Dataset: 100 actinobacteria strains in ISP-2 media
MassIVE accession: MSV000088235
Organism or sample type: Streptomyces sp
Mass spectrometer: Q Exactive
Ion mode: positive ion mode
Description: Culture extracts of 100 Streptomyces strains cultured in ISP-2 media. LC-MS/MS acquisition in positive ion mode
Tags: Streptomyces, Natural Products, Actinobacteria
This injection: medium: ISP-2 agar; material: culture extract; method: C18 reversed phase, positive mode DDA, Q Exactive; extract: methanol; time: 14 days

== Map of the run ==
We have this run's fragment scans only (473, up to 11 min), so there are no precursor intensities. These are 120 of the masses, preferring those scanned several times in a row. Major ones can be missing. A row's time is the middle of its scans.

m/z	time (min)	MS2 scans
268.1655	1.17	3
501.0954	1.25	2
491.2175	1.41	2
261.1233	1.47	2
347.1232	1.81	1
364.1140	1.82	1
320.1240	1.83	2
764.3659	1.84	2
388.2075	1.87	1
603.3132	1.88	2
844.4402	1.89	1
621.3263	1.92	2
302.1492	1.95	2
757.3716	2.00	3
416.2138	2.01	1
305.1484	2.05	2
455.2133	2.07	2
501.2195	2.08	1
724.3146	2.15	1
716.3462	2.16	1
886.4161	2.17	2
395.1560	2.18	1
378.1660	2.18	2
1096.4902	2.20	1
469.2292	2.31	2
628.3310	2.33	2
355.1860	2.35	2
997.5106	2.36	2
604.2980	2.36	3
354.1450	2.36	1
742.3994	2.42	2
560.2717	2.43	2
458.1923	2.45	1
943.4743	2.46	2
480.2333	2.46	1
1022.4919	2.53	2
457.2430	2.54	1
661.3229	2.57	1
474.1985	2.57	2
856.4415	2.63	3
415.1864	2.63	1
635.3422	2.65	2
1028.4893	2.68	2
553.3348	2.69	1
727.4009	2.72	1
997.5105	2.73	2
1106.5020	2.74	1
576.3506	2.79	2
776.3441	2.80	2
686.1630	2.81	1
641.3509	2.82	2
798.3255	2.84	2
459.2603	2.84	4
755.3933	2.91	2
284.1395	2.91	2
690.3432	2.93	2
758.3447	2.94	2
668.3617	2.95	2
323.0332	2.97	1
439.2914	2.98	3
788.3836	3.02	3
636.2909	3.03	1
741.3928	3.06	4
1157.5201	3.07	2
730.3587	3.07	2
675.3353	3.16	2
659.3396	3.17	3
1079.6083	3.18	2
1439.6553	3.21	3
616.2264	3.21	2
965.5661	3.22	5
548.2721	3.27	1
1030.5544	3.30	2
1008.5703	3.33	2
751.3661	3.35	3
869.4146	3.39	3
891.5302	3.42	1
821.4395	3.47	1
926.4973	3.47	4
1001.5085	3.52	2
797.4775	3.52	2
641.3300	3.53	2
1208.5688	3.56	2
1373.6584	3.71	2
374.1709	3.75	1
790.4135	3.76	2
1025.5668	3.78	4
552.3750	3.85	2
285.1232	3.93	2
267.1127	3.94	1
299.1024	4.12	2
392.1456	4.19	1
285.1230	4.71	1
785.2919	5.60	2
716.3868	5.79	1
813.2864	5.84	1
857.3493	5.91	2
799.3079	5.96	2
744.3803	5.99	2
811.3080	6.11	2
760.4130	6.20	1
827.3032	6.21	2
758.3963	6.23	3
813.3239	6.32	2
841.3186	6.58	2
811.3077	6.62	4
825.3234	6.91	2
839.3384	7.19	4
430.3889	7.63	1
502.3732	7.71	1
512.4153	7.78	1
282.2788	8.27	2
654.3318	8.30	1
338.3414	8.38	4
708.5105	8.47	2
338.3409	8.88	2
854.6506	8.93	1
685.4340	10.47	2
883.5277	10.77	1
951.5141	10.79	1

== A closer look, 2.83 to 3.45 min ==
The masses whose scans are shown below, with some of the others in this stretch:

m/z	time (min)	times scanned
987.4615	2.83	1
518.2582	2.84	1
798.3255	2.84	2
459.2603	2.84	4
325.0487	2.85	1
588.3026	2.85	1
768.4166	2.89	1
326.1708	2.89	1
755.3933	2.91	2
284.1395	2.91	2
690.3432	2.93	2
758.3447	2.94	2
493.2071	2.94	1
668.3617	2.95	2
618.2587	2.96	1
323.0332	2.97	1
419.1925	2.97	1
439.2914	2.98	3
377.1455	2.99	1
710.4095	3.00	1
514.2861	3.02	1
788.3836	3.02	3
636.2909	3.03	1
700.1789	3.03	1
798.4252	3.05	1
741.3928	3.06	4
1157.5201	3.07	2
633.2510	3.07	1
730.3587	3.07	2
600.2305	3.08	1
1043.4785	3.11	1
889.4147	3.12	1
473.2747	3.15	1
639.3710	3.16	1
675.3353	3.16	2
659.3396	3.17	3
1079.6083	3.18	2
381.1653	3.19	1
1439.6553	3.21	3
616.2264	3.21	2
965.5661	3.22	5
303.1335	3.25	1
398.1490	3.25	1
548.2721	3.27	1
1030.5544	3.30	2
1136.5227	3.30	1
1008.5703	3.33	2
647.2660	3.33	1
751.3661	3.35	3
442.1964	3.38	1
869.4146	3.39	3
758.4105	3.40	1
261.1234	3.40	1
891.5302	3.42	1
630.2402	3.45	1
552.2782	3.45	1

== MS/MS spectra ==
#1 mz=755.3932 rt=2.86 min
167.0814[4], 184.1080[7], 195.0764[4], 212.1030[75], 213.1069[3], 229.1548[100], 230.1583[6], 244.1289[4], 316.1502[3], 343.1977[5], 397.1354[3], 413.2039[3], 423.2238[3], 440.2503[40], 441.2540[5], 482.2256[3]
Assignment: Likely formula C33H54N8O12 ([M+H]+, ion C33H55N8O12+). (p = 0.95).
Annotated peaks:
m/z 229.1548 C11H21N2O3+
m/z 212.1030 C9H14N3O3+
m/z 195.0764 C9H11N2O3+
m/z 184.1080 C8H14N3O2+
m/z 167.0814 C8H11N2O2+

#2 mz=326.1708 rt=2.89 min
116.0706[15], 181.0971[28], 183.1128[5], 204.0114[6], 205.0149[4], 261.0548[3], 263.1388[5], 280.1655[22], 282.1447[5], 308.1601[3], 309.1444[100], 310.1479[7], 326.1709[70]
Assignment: Composition C15H24N3O5+; not identified further. (p = 0.99).
Annotated peaks:
m/z 326.1709 C15H24N3O5+ precursor
m/z 309.1444 C15H21N2O5+ (NH3 lost)
m/z 282.1447 C13H20N3O4+ (C2H4O lost)
m/z 280.1655 C14H22N3O3+ (CH2O2 lost)
m/z 263.1388 C14H19N2O3+ (CH5NO2 lost)
m/z 183.1128 C9H15N2O2+
m/z 181.0971 C9H13N2O2+
m/z 116.0706 C5H10NO2+

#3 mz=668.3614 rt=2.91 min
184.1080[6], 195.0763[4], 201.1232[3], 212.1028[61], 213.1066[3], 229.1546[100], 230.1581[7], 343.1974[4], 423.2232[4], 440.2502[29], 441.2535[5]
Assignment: Likely formula C30H49N7O10 ([M+H]+, ion C30H50N7O10+). (p = 1.00). Likely class: Peptidomimetics.
Annotated peaks:
m/z 229.1546 C11H21N2O3+
m/z 212.1028 C9H14N3O3+
m/z 195.0763 C9H11N2O3+
m/z 184.1080 C8H14N3O2+

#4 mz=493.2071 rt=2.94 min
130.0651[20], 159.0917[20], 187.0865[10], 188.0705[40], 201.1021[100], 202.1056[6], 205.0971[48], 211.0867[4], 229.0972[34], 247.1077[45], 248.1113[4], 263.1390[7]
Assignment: Composition C26H29N4O6+; not identified further. (p = 0.98). Likely class: Carboxylic acids and derivatives.
Annotated peaks:
m/z 263.1390 C14H19N2O3+
m/z 247.1077 C13H15N2O3+
m/z 229.0972 C13H13N2O2+
m/z 205.0971 C11H13N2O2+
m/z 201.1021 C12H13N2O+
m/z 188.0705 C11H10NO2+
m/z 187.0865 C11H11N2O+
m/z 159.0917 C10H11N2+
m/z 130.0651 C9H8N+

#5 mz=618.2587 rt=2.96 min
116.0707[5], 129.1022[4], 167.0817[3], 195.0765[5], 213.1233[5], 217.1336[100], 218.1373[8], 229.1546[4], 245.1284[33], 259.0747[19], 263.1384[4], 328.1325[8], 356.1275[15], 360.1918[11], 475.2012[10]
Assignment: Likely formula C29H39N5O8S ([M+H]+, ion C29H40N5O8S+). (p = 0.98). Likely class: Polypeptides.
Candidates for C29H39N5O8S [M+H]+, with the chance of each:
CS(=O)CCC(NC(=O)C1CCC(=O)N1)C(=O)N1CCCC1C(=O)NC(Cc1ccccc1)C(=O)N1CCCC1C(=O)O (in silico): 0.14
other: 0.86
Annotated peaks:
m/z 475.2012 C23H31N4O5S+
m/z 356.1275 C15H22N3O5S+
m/z 245.1284 C14H17N2O2+
m/z 217.1336 C13H17N2O+
m/z 213.1233 C10H17N2O3+
m/z 195.0765 C9H11N2O3+
m/z 129.1022 C6H13N2O+
m/z 116.0707 C5H10NO2+

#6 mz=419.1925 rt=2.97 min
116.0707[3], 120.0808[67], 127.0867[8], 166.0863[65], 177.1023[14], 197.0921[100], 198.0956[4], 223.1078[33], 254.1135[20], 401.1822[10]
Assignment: Likely formula C20H26N4O6 ([M+H]+, ion C20H27N4O6+). (p = 0.96).
Annotated peaks:
m/z 401.1822 C20H25N4O5+ (H2O lost)
m/z 254.1135 C11H16N3O4+
m/z 223.1078 C11H15N2O3+
m/z 197.0921 C9H13N2O3+
m/z 177.1023 C10H13N2O+
m/z 166.0863 C9H12NO2+
m/z 127.0867 C6H11N2O+
m/z 120.0808 C8H10N+

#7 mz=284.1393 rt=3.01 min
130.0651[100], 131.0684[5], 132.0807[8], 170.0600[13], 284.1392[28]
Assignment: [M+H]+ of cyclo(L-Trp-L-Pro) (C16H17N3O2); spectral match. O=C1NC(Cc2c[nH]c3ccccc23)C(=O)N2CCCC12 A positional isomer or stereoisomer could give the same spectrum. Class: Carboxylic acids and derivatives.
Annotated peaks:
m/z 284.1392 C16H18N3O2+ precursor
m/z 170.0600 C11H8NO+
m/z 132.0807 C9H10N+
m/z 130.0651 C9H8N+ indolylmethyl (quinolinium)

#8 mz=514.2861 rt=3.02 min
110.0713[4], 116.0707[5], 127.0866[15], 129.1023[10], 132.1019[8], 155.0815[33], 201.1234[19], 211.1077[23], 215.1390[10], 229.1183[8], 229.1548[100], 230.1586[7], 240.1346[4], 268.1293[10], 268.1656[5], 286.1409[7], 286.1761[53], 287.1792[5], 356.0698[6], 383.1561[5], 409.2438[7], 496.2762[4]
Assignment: Likely formula C23H39N5O8 ([M+H]+, ion C23H40N5O8+). (p = 0.94). Likely class: Polypeptides.
Annotated peaks:
m/z 496.2762 C23H38N5O7+ (H2O lost)
m/z 409.2438 C20H33N4O5+
m/z 383.1561 C16H23N4O7+
m/z 286.1761 C13H24N3O4+
m/z 268.1656 C13H22N3O3+
m/z 268.1293 C12H18N3O4+
m/z 229.1548 C11H21N2O3+
m/z 229.1183 C10H17N2O4+
m/z 215.1390 C10H19N2O3+
m/z 211.1077 C10H15N2O3+
m/z 201.1234 C9H17N2O3+
m/z 155.0815 C7H11N2O2+
m/z 132.1019 C6H14NO2+
m/z 129.1023 C6H13N2O+
m/z 127.0866 C6H11N2O+
m/z 116.0707 C5H10NO2+
m/z 110.0713 C5H8N3+

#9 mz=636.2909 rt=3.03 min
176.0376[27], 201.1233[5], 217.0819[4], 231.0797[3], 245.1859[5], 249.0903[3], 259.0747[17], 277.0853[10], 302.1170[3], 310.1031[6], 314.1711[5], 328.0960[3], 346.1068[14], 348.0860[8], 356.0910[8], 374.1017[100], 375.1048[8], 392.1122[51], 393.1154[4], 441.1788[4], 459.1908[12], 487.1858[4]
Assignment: Ion formula probably C26H46N5O11S+. (p = 0.58).
Annotated peaks:
m/z 487.1858 C20H31N4O8S+
m/z 392.1122 C14H22N3O8S+
m/z 374.1017 C14H20N3O7S+
m/z 356.0910 C14H18N3O6S+
m/z 314.1711 C14H24N3O5+
m/z 310.1031 C13H16N3O6+
m/z 245.1859 C12H25N2O3+
m/z 201.1233 C9H17N2O3+
m/z 176.0376 C6H10NO3S+

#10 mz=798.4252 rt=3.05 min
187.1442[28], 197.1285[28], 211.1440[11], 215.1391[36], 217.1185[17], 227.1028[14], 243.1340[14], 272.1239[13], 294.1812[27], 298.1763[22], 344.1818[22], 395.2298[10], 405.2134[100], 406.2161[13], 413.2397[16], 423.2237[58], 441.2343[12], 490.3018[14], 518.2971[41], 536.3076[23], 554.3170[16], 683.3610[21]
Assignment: Formula: undetermined. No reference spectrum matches.

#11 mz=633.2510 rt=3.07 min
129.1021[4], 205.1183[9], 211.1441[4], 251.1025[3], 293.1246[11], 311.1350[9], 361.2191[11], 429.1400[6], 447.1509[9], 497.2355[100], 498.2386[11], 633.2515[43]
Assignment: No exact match. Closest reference: Mirubactin, N=C(N)NCCCC(NC(=O)c1cccc(O)c1O)C(=O)NC(CCCN(C=O)OC(=O)c1cccc(O)c1O)C(=O)O ([M+H]+ 605.2202), shifted by +28.0313 (+C2H4). So [M+H]+ of C28H36N6O11. The link is tentative.
Annotated peaks:
m/z 633.2515 C28H37N6O11+ precursor
m/z 447.1509 C20H23N4O8+
m/z 361.2191 C14H29N6O5+
m/z 251.1025 C12H15N2O4+
m/z 205.1183 C8H17N2O4+

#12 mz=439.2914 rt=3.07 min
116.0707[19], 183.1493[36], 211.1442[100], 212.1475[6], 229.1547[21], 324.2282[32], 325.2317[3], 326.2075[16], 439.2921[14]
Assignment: Likely formula C22H38N4O5 ([M+H]+, ion C22H39N4O5+). (p = 0.97). Likely class: Polypeptides.
Candidates for C22H38N4O5 [M+H]+, with the chance of each:
CC(C)CC(N)C(=O)N1CCCC1C(=O)NC(CC(C)C)C(=O)N1CCCC1C(=O)O (in silico): 0.07
CCC(C)C(N)C(=O)N1CCCC1C(=O)NC(CC(C)C)C(=O)N1CCCC1C(=O)O (in silico): 0.04
CCC(C)C(NC(=O)C1CCCN1C(=O)C(N)CC(C)C)C(=O)N1CCCC1C(=O)O (in silico): 0.03
other: 0.86
Annotated peaks:
m/z 439.2921 C22H39N4O5+ precursor
m/z 326.2075 C16H28N3O4+
m/z 324.2282 C17H30N3O3+
m/z 229.1547 C11H21N2O3+
m/z 211.1442 C11H19N2O2+
m/z 183.1493 C10H19N2O+
m/z 116.0707 C5H10NO2+

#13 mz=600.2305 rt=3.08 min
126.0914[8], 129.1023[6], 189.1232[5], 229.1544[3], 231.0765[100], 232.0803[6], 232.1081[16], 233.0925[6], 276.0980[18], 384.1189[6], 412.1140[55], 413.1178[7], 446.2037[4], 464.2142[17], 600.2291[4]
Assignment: Low-mass fragments fit 129.1023 C6H13N2O+, 126.0914 C7H12NO+. Candidate ion formulas, none certain: C28H34N5O10+ 0.18. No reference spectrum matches.

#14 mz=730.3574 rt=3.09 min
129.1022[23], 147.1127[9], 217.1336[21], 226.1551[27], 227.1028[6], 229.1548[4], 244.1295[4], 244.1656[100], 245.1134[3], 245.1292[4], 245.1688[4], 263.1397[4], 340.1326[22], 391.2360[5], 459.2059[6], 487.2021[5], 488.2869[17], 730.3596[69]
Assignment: Likely formula C35H51N7O8S ([M+H]+, ion C35H52N7O8S+). (p = 0.92).
Candidates for C35H51N7O8S [M+H]+, with the chance of each:
CSCCC(NC(=O)C1CCC(=O)N1)C(=O)N1CCCC1C(=O)NC(Cc1ccccc1)C(=O)N1CCCC1C(=O)NC(CCCCN)C(=O)O (in silico): 0.23
other: 0.77
Annotated peaks:
m/z 730.3596 C35H52N7O8S+ precursor
m/z 487.2021 C24H31N4O5S+
m/z 244.1656 C11H22N3O3+
m/z 229.1548 C11H21N2O3+
m/z 226.1551 C11H20N3O2+
m/z 217.1336 C13H17N2O+
m/z 147.1127 C6H15N2O2+
m/z 129.1022 C6H13N2O+

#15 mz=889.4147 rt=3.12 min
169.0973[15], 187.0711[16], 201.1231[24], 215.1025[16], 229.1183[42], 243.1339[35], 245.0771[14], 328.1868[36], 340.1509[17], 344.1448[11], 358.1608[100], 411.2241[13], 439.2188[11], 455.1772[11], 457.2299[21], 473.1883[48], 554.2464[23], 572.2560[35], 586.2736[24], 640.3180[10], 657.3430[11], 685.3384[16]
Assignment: Low-mass fragments fit 169.0973 C8H13N2O2+. Formula: undetermined. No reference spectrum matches.

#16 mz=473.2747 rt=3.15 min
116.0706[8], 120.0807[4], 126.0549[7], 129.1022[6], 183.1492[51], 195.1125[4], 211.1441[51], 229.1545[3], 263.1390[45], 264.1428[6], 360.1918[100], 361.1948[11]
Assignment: Likely formula C25H36N4O5 ([M+H]+, ion C25H37N4O5+). (p = 0.96). Likely class: Polypeptides.
Candidates for C25H36N4O5 [M+H]+, with the chance of each:
CCC(C)C(N)C(=O)N1CCCC1C(=O)N1CCCC1C(=O)NC(Cc1ccccc1)C(=O)O (in silico): 0.06
CC(C)CC(N)C(=O)N1CCCC1C(=O)N1CCCC1C(=O)NC(Cc1ccccc1)C(=O)O (in silico): 0.05
other: 0.89
Annotated peaks:
m/z 360.1918 C19H26N3O4+
m/z 263.1390 C14H19N2O3+
m/z 211.1441 C11H19N2O2+
m/z 195.1125 C10H15N2O2+
m/z 183.1492 C10H19N2O+
m/z 129.1022 C6H13N2O+
m/z 126.0549 C6H8NO2+
m/z 116.0706 C5H10NO2+

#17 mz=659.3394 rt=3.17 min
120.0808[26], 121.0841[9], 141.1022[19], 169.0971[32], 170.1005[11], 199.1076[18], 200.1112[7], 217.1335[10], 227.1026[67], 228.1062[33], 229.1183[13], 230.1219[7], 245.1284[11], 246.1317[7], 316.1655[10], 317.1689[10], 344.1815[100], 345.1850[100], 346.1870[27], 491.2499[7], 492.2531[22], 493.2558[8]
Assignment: Likely formula C32H46N6O9 ([M+H]+, ion C32H47N6O9+). (p = 0.97). Likely class: Carboxylic acids and derivatives.
Candidates for C32H46N6O9 [M+H]+, with the chance of each:
CC(N)C(=O)N1CCCC1C(=O)NC(Cc1ccccc1)C(=O)N1CCCC1C(=O)NC(CCC(=O)O)C(=O)NC(C(=O)O)C(C)C (in silico): 0.23
other: 0.77
Annotated peaks:
m/z 491.2499 C24H35N4O7+
m/z 344.1815 C15H26N3O6+
m/z 316.1655 C17H22N3O3+
m/z 245.1284 C14H17N2O2+
m/z 229.1183 C10H17N2O4+
m/z 227.1026 C10H15N2O4+
m/z 217.1335 C13H17N2O+
m/z 199.1076 C9H15N2O3+
m/z 169.0971 C8H13N2O2+
m/z 141.1022 C7H13N2O+
m/z 120.0808 C8H10N+

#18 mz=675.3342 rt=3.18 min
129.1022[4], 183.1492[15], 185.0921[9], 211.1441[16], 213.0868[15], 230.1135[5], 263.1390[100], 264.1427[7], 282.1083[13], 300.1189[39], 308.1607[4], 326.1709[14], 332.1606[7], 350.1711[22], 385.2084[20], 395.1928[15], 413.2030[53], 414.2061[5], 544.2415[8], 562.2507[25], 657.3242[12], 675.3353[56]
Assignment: Likely formula C32H46N6O10 ([M+H]+, ion C32H47N6O10+). (p = 0.94). Likely class: Peptidomimetics.
Annotated peaks:
m/z 675.3353 C32H47N6O10+ precursor
m/z 657.3242 C32H45N6O9+ (H2O lost)
m/z 562.2507 C26H36N5O9+
m/z 413.2030 C18H29N4O7+
m/z 350.1711 C17H24N3O5+
m/z 332.1606 C17H22N3O4+
m/z 326.1709 C15H24N3O5+
m/z 300.1189 C12H18N3O6+
m/z 282.1083 C12H16N3O5+
m/z 263.1390 C14H19N2O3+
m/z 230.1135 C9H16N3O4+
m/z 213.0868 C9H13N2O4+
m/z 211.1441 C11H19N2O2+
m/z 185.0921 C8H13N2O3+
m/z 183.1492 C10H19N2O+

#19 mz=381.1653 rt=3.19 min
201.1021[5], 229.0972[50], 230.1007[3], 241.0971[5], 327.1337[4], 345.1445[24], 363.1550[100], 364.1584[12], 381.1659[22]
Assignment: Likely formula C18H24N2O7 ([M+H]+, ion C18H25N2O7+). (p = 0.99).
Annotated peaks:
m/z 381.1659 C18H25N2O7+ precursor
m/z 363.1550 C18H23N2O6+ (H2O lost)
m/z 345.1445 C18H21N2O5+ (2 H2O lost)
m/z 229.0972 C13H13N2O2+
m/z 201.1021 C12H13N2O+

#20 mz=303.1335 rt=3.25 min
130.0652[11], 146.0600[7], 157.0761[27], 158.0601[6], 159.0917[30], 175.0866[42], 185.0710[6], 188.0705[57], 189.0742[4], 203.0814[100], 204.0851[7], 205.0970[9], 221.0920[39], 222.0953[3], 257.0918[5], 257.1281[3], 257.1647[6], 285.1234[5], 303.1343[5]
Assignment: Likely formula C16H18N2O4 ([M+H]+, ion C16H19N2O4+). (p = 0.92).
Annotated peaks:
m/z 303.1343 C16H19N2O4+ precursor
m/z 285.1234 C16H17N2O3+ (H2O lost)
m/z 257.0918 C14H13N2O3+ (C2H6O lost)
m/z 221.0920 C11H13N2O3+ (C5H6O lost)
m/z 205.0970 C11H13N2O2+ (C5H6O2 lost)
m/z 203.0814 C11H11N2O2+
m/z 188.0705 C11H10NO2+
m/z 185.0710 C11H9N2O+
m/z 175.0866 C10H11N2O+
m/z 159.0917 C10H11N2+
m/z 158.0601 C10H8NO+
m/z 157.0761 C10H9N2+
m/z 146.0600 C9H8NO+
m/z 130.0652 C9H8N+

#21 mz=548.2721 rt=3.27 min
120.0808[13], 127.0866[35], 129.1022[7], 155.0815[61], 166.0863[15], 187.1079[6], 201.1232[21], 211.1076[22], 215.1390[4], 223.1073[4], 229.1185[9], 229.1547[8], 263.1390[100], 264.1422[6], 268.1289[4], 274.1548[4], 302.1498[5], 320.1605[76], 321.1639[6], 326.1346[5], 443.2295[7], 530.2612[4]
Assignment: Likely formula C26H37N5O8 ([M+H]+, ion C26H38N5O8+). (p = 0.99). Likely class: Polypeptides.
Annotated peaks:
m/z 443.2295 C23H31N4O5+
m/z 326.1346 C14H20N3O6+
m/z 320.1605 C16H22N3O4+
m/z 302.1498 C16H20N3O3+
m/z 268.1289 C12H18N3O4+
m/z 263.1390 C14H19N2O3+
m/z 229.1547 C11H21N2O3+
m/z 229.1185 C10H17N2O4+
m/z 223.1073 C11H15N2O3+
m/z 215.1390 C10H19N2O3+
m/z 211.1076 C10H15N2O3+
m/z 201.1232 C9H17N2O3+
m/z 187.1079 C8H15N2O3+
m/z 166.0863 C9H12NO2+
m/z 155.0815 C7H11N2O2+
m/z 129.1022 C6H13N2O+
m/z 127.0866 C6H11N2O+
m/z 120.0808 C8H10N+

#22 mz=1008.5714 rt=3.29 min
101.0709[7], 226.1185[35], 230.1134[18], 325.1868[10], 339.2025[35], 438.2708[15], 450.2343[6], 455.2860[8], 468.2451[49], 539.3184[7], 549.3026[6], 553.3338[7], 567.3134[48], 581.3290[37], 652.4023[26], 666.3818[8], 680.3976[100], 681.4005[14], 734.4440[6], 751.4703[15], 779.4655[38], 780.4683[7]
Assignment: [M+H]+ of C46H77N11O14; a weak lead is CCC(C)C(NC(=O)C(CCC(=O)O)NC(=O)C(CC(C)C)NC(=O)C(CCC(N)=O)NC(=O)C1CCCN1C(=O)C(N)C(C)C)C(=O)NC(C(=O)N1CCCC1C(=O)NC(CC(N)=O)C(=O)O)C(C)C or something close to it. (p = 0.51).
Candidates for C46H77N11O14 [M+H]+, with the chance of each:
CCC(C)C(NC(=O)C(CCC(=O)O)NC(=O)C(CC(C)C)NC(=O)C(CCC(N)=O)NC(=O)C1CCCN1C(=O)C(N)C(C)C)C(=O)NC(C(=O)N1CCCC1C(=O)NC(CC(N)=O)C(=O)O)C(C)C: 0.26
other: 0.74
Annotated peaks:
m/z 230.1134 C9H16N3O4+
m/z 226.1185 C10H16N3O3+
m/z 101.0709 C4H9N2O+

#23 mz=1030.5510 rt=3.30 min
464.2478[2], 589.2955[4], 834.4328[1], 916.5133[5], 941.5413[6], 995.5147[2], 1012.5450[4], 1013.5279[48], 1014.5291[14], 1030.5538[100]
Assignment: Appears at about the same time as scan 22, and the two masses fit one molecule, C46H77N11O14, as [M+H]+ there and [M+Na]+ here. [M+Na]+ of C46H77N11O14; a weak lead is CCC(C)C(NC(=O)C(CCC(=O)O)NC(=O)C(CC(C)C)NC(=O)C(CCC(N)=O)NC(=O)C1CCCN1C(=O)C(N)C(C)C)C(=O)NC(C(=O)N1CCCC1C(=O)NC(CC(N)=O)C(=O)O)C(C)C or something close to it. Another ion of the same compound would help confirm this. (p = 0.50).
Annotated peaks:
m/z 1030.5538 C46H77N11NaO14+ precursor
m/z 1013.5279 C46H74N10NaO14+ (NH3 lost)
m/z 1012.5450 C46H75N11NaO13+ (H2O lost)

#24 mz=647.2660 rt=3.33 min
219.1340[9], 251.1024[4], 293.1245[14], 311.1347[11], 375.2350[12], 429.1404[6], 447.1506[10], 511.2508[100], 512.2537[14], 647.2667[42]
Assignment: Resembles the [M+H]+ spectrum of Mirubactin (N=C(N)NCCCC(NC(=O)c1cccc(O)c1O)C(=O)NC(CCCN(C=O)OC(=O)c1cccc(O)c1O)C(=O)O, m/z 605.2202); the precursor differs by +C3H6. Formula C29H38N6O11, [M+H]+.
Annotated peaks:
m/z 647.2667 C29H39N6O11+ precursor
m/z 511.2508 C22H35N6O8+
m/z 447.1506 C20H23N4O8+
m/z 375.2350 C15H31N6O5+
m/z 251.1024 C12H15N2O4+
m/z 219.1340 C9H19N2O4+

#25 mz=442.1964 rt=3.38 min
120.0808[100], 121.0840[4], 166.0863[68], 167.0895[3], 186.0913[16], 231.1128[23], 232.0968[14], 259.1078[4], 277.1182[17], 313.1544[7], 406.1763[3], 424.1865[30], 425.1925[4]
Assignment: Likely formula C23H27N3O6 ([M+H]+, ion C23H28N3O6+). (p = 1.00). Likely class: Carboxylic acids and derivatives.
Candidates for C23H27N3O6 [M+H]+, with the chance of each:
NC(CCC(=O)NC(Cc1ccccc1)C(=O)NC(Cc1ccccc1)C(=O)O)C(=O)O (in silico): 0.09
NC(CCC(=O)NC(Cc1ccccc1)C(=O)O)C(=O)NC(Cc1ccccc1)C(=O)O (in silico): 0.08
Glu-Phe-Phe, NC(CCC(=O)O)C(=O)NC(Cc1ccccc1)C(=O)NC(Cc1ccccc1)C(=O)O: 0.04
other: 0.79
Annotated peaks:
m/z 424.1865 C23H26N3O5+ (H2O lost)
m/z 313.1544 C18H21N2O3+
m/z 277.1182 C14H17N2O4+
m/z 232.0968 C13H14NO3+
m/z 231.1128 C13H15N2O2+
m/z 186.0913 C12H12NO+
m/z 166.0863 C9H12NO2+
m/z 120.0808 C8H10N+

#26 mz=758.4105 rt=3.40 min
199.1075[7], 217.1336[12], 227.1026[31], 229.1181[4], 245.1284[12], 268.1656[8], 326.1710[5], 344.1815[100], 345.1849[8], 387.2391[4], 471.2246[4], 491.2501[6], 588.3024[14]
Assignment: Likely formula C37H55N7O10 ([M+H]+, ion C37H56N7O10+). (p = 0.87). Likely class: Carboxylic acids and derivatives.
Candidates for C37H55N7O10 [M+H]+, with the chance of each:
CC(NC(=O)C(N)C(C)C)C(=O)N1CCCC1C(=O)NC(Cc1ccccc1)C(=O)N1CCCC1C(=O)NC(CCC(=O)O)C(=O)NC(C(=O)O)C(C)C (in silico): 0.22
other: 0.78
Annotated peaks:
m/z 588.3024 C29H42N5O8+
m/z 491.2501 C24H35N4O7+
m/z 268.1656 C13H22N3O3+
m/z 245.1284 C14H17N2O2+
m/z 227.1026 C10H15N2O4+
m/z 217.1336 C13H17N2O+
m/z 199.1075 C9H15N2O3+

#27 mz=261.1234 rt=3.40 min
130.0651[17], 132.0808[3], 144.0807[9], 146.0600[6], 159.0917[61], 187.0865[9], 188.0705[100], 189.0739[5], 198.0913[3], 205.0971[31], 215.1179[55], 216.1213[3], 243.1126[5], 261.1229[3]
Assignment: Composition C14H17N2O3+; not identified further. (p = 1.00). Likely class: Carboxylic acids and derivatives. Possibly formed in the source.
Annotated peaks:
m/z 261.1229 C14H17N2O3+ precursor
m/z 243.1126 C14H15N2O2+ (H2O lost)
m/z 215.1179 C13H15N2O+ (CH2O2 lost)
m/z 205.0971 C11H13N2O2+ (C3H4O lost)
m/z 188.0705 C11H10NO2+ (C3H7NO lost)
m/z 187.0865 C11H11N2O+ (C3H6O2 lost)
m/z 159.0917 C10H11N2+
m/z 146.0600 C9H8NO+
m/z 144.0807 C10H10N+
m/z 130.0651 C9H8N+

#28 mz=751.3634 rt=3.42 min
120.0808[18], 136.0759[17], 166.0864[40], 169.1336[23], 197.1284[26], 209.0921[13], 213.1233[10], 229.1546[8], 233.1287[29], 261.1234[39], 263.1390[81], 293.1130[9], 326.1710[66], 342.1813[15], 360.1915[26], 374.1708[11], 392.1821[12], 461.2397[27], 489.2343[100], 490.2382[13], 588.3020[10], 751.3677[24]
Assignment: [M+H]+ of C38H50N6O10; probably CC(C)C(NC(=O)C1CCCN1C(=O)C(N)Cc1ccc(O)cc1)C(=O)NC(CCC(=O)O)C(=O)N1CCCC1C(=O)NC(Cc1ccccc1)C(=O)O or a near isomer. (p = 0.78). Likely class: Carboxylic acids and derivatives.
Annotated peaks:
m/z 751.3677 C38H51N6O10+ precursor
m/z 588.3020 C29H42N5O8+
m/z 489.2343 C24H33N4O7+
m/z 392.1821 C19H26N3O6+
m/z 374.1708 C19H24N3O5+
m/z 360.1915 C19H26N3O4+
m/z 342.1813 C19H24N3O3+
m/z 326.1710 C15H24N3O5+
m/z 263.1390 C14H19N2O3+
m/z 261.1234 C14H17N2O3+
m/z 233.1287 C13H17N2O2+
m/z 229.1546 C11H21N2O3+
m/z 213.1233 C10H17N2O3+
m/z 209.0921 C10H13N2O3+
m/z 197.1284 C10H17N2O2+
m/z 169.1336 C9H17N2O+
m/z 166.0864 C9H12NO2+
m/z 136.0759 C8H10NO+
m/z 120.0808 C8H10N+

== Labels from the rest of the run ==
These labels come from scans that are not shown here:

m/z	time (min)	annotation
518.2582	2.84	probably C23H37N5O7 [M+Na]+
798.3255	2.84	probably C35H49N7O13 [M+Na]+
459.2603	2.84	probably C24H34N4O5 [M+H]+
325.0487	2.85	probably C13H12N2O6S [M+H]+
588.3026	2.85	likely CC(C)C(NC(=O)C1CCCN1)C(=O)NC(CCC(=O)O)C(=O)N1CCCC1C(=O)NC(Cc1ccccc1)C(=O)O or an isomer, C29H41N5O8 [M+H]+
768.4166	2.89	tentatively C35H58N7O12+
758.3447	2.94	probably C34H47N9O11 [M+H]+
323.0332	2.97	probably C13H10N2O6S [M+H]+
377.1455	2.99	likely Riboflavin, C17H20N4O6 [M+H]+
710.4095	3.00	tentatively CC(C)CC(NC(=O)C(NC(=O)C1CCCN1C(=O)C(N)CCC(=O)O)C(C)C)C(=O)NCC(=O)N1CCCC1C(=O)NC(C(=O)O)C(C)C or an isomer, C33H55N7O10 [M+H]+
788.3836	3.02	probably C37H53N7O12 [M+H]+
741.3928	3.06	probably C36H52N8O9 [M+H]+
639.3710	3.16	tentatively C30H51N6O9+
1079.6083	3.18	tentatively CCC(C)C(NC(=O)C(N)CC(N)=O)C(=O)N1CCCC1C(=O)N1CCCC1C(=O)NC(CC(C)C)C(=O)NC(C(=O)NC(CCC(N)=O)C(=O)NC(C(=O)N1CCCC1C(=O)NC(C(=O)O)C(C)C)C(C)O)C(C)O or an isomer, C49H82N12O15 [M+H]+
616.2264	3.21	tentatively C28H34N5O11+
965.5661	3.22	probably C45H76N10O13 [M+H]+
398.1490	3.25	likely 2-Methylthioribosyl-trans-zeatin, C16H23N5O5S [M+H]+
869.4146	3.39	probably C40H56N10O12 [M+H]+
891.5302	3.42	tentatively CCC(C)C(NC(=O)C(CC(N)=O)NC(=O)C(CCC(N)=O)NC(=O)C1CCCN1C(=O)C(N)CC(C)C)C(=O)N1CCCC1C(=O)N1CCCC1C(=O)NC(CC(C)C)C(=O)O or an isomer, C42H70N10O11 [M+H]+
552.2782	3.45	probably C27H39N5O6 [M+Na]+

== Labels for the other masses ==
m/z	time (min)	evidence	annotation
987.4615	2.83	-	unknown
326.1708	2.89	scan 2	C15H24N3O5+
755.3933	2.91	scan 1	probably C33H54N8O12 [M+H]+
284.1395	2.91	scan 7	putatively cyclo(L-Trp-L-Pro), C16H17N3O2 [M+H]+
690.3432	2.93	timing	probably [M+Na]+ of the molecule that gives 668.3617 (C30H49N7O10)
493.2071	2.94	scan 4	C26H29N4O6+
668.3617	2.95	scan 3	probably C30H49N7O10 [M+H]+
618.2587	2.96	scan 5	probably C29H39N5O8S [M+H]+
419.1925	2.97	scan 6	probably C20H26N4O6 [M+H]+
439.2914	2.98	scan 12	probably C22H38N4O5 [M+H]+
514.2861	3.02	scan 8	probably C23H39N5O8 [M+H]+
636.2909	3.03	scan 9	tentatively C26H46N5O11S+
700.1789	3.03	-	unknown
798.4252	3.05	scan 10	unknown
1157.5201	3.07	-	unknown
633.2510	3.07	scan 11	probably C28H36N6O11 [M+H]+
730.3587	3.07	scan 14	probably C35H51N7O8S [M+H]+
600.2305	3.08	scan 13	unknown
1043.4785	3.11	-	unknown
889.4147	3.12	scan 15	unknown
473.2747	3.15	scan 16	probably C25H36N4O5 [M+H]+
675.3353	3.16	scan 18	probably C32H46N6O10 [M+H]+
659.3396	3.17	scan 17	probably C32H46N6O9 [M+H]+
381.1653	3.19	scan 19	probably C18H24N2O7 [M+H]+
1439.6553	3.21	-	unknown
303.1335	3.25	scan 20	probably C16H18N2O4 [M+H]+
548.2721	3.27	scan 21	probably C26H37N5O8 [M+H]+
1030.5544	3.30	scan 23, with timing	probably [M+Na]+ of the molecule that gives 1008.5703 (C46H77N11O14)
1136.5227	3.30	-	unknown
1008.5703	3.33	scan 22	tentatively CCC(C)C(NC(=O)C(CCC(=O)O)NC(=O)C(CC(C)C)NC(=O)C(CCC(N)=O)NC(=O)C1CCCN1C(=O)C(N)C(C)C)C(=O)NC(C(=O)N1CCCC1C(=O)NC(CC(N)=O)C(=O)O)C(C)C or an isomer, C46H77N11O14 [M+H]+
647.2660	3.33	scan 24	probably C29H38N6O11 [M+H]+
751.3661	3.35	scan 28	likely CC(C)C(NC(=O)C1CCCN1C(=O)C(N)Cc1ccc(O)cc1)C(=O)NC(CCC(=O)O)C(=O)N1CCCC1C(=O)NC(Cc1ccccc1)C(=O)O or an isomer, C38H50N6O10 [M+H]+
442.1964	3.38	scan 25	probably C23H27N3O6 [M+H]+
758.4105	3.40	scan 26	probably C37H55N7O10 [M+H]+
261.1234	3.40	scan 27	C14H17N2O3+
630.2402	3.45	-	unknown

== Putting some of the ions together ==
- At 2.95 min, 2 masses probably come from one molecule, C30H49N7O10: 668.3617 [M+H]+ and 690.3432 [M+Na]+.
- At 3.33 min, 2 masses probably come from one molecule, tentatively CCC(C)C(NC(=O)C(CCC(=O)O)NC(=O)C(CC(C)C)NC(=O)C(CCC(N)=O)NC(=O)C1CCCN1C(=O)C(N)C(C)C)C(=O)NC(C(=O)N1CCCC1C(=O)NC(CC(N)=O)C(=O)O)C(C)C or an isomer (C46H77N11O14): 1008.5703 [M+H]+ and 1030.5544 [M+Na]+.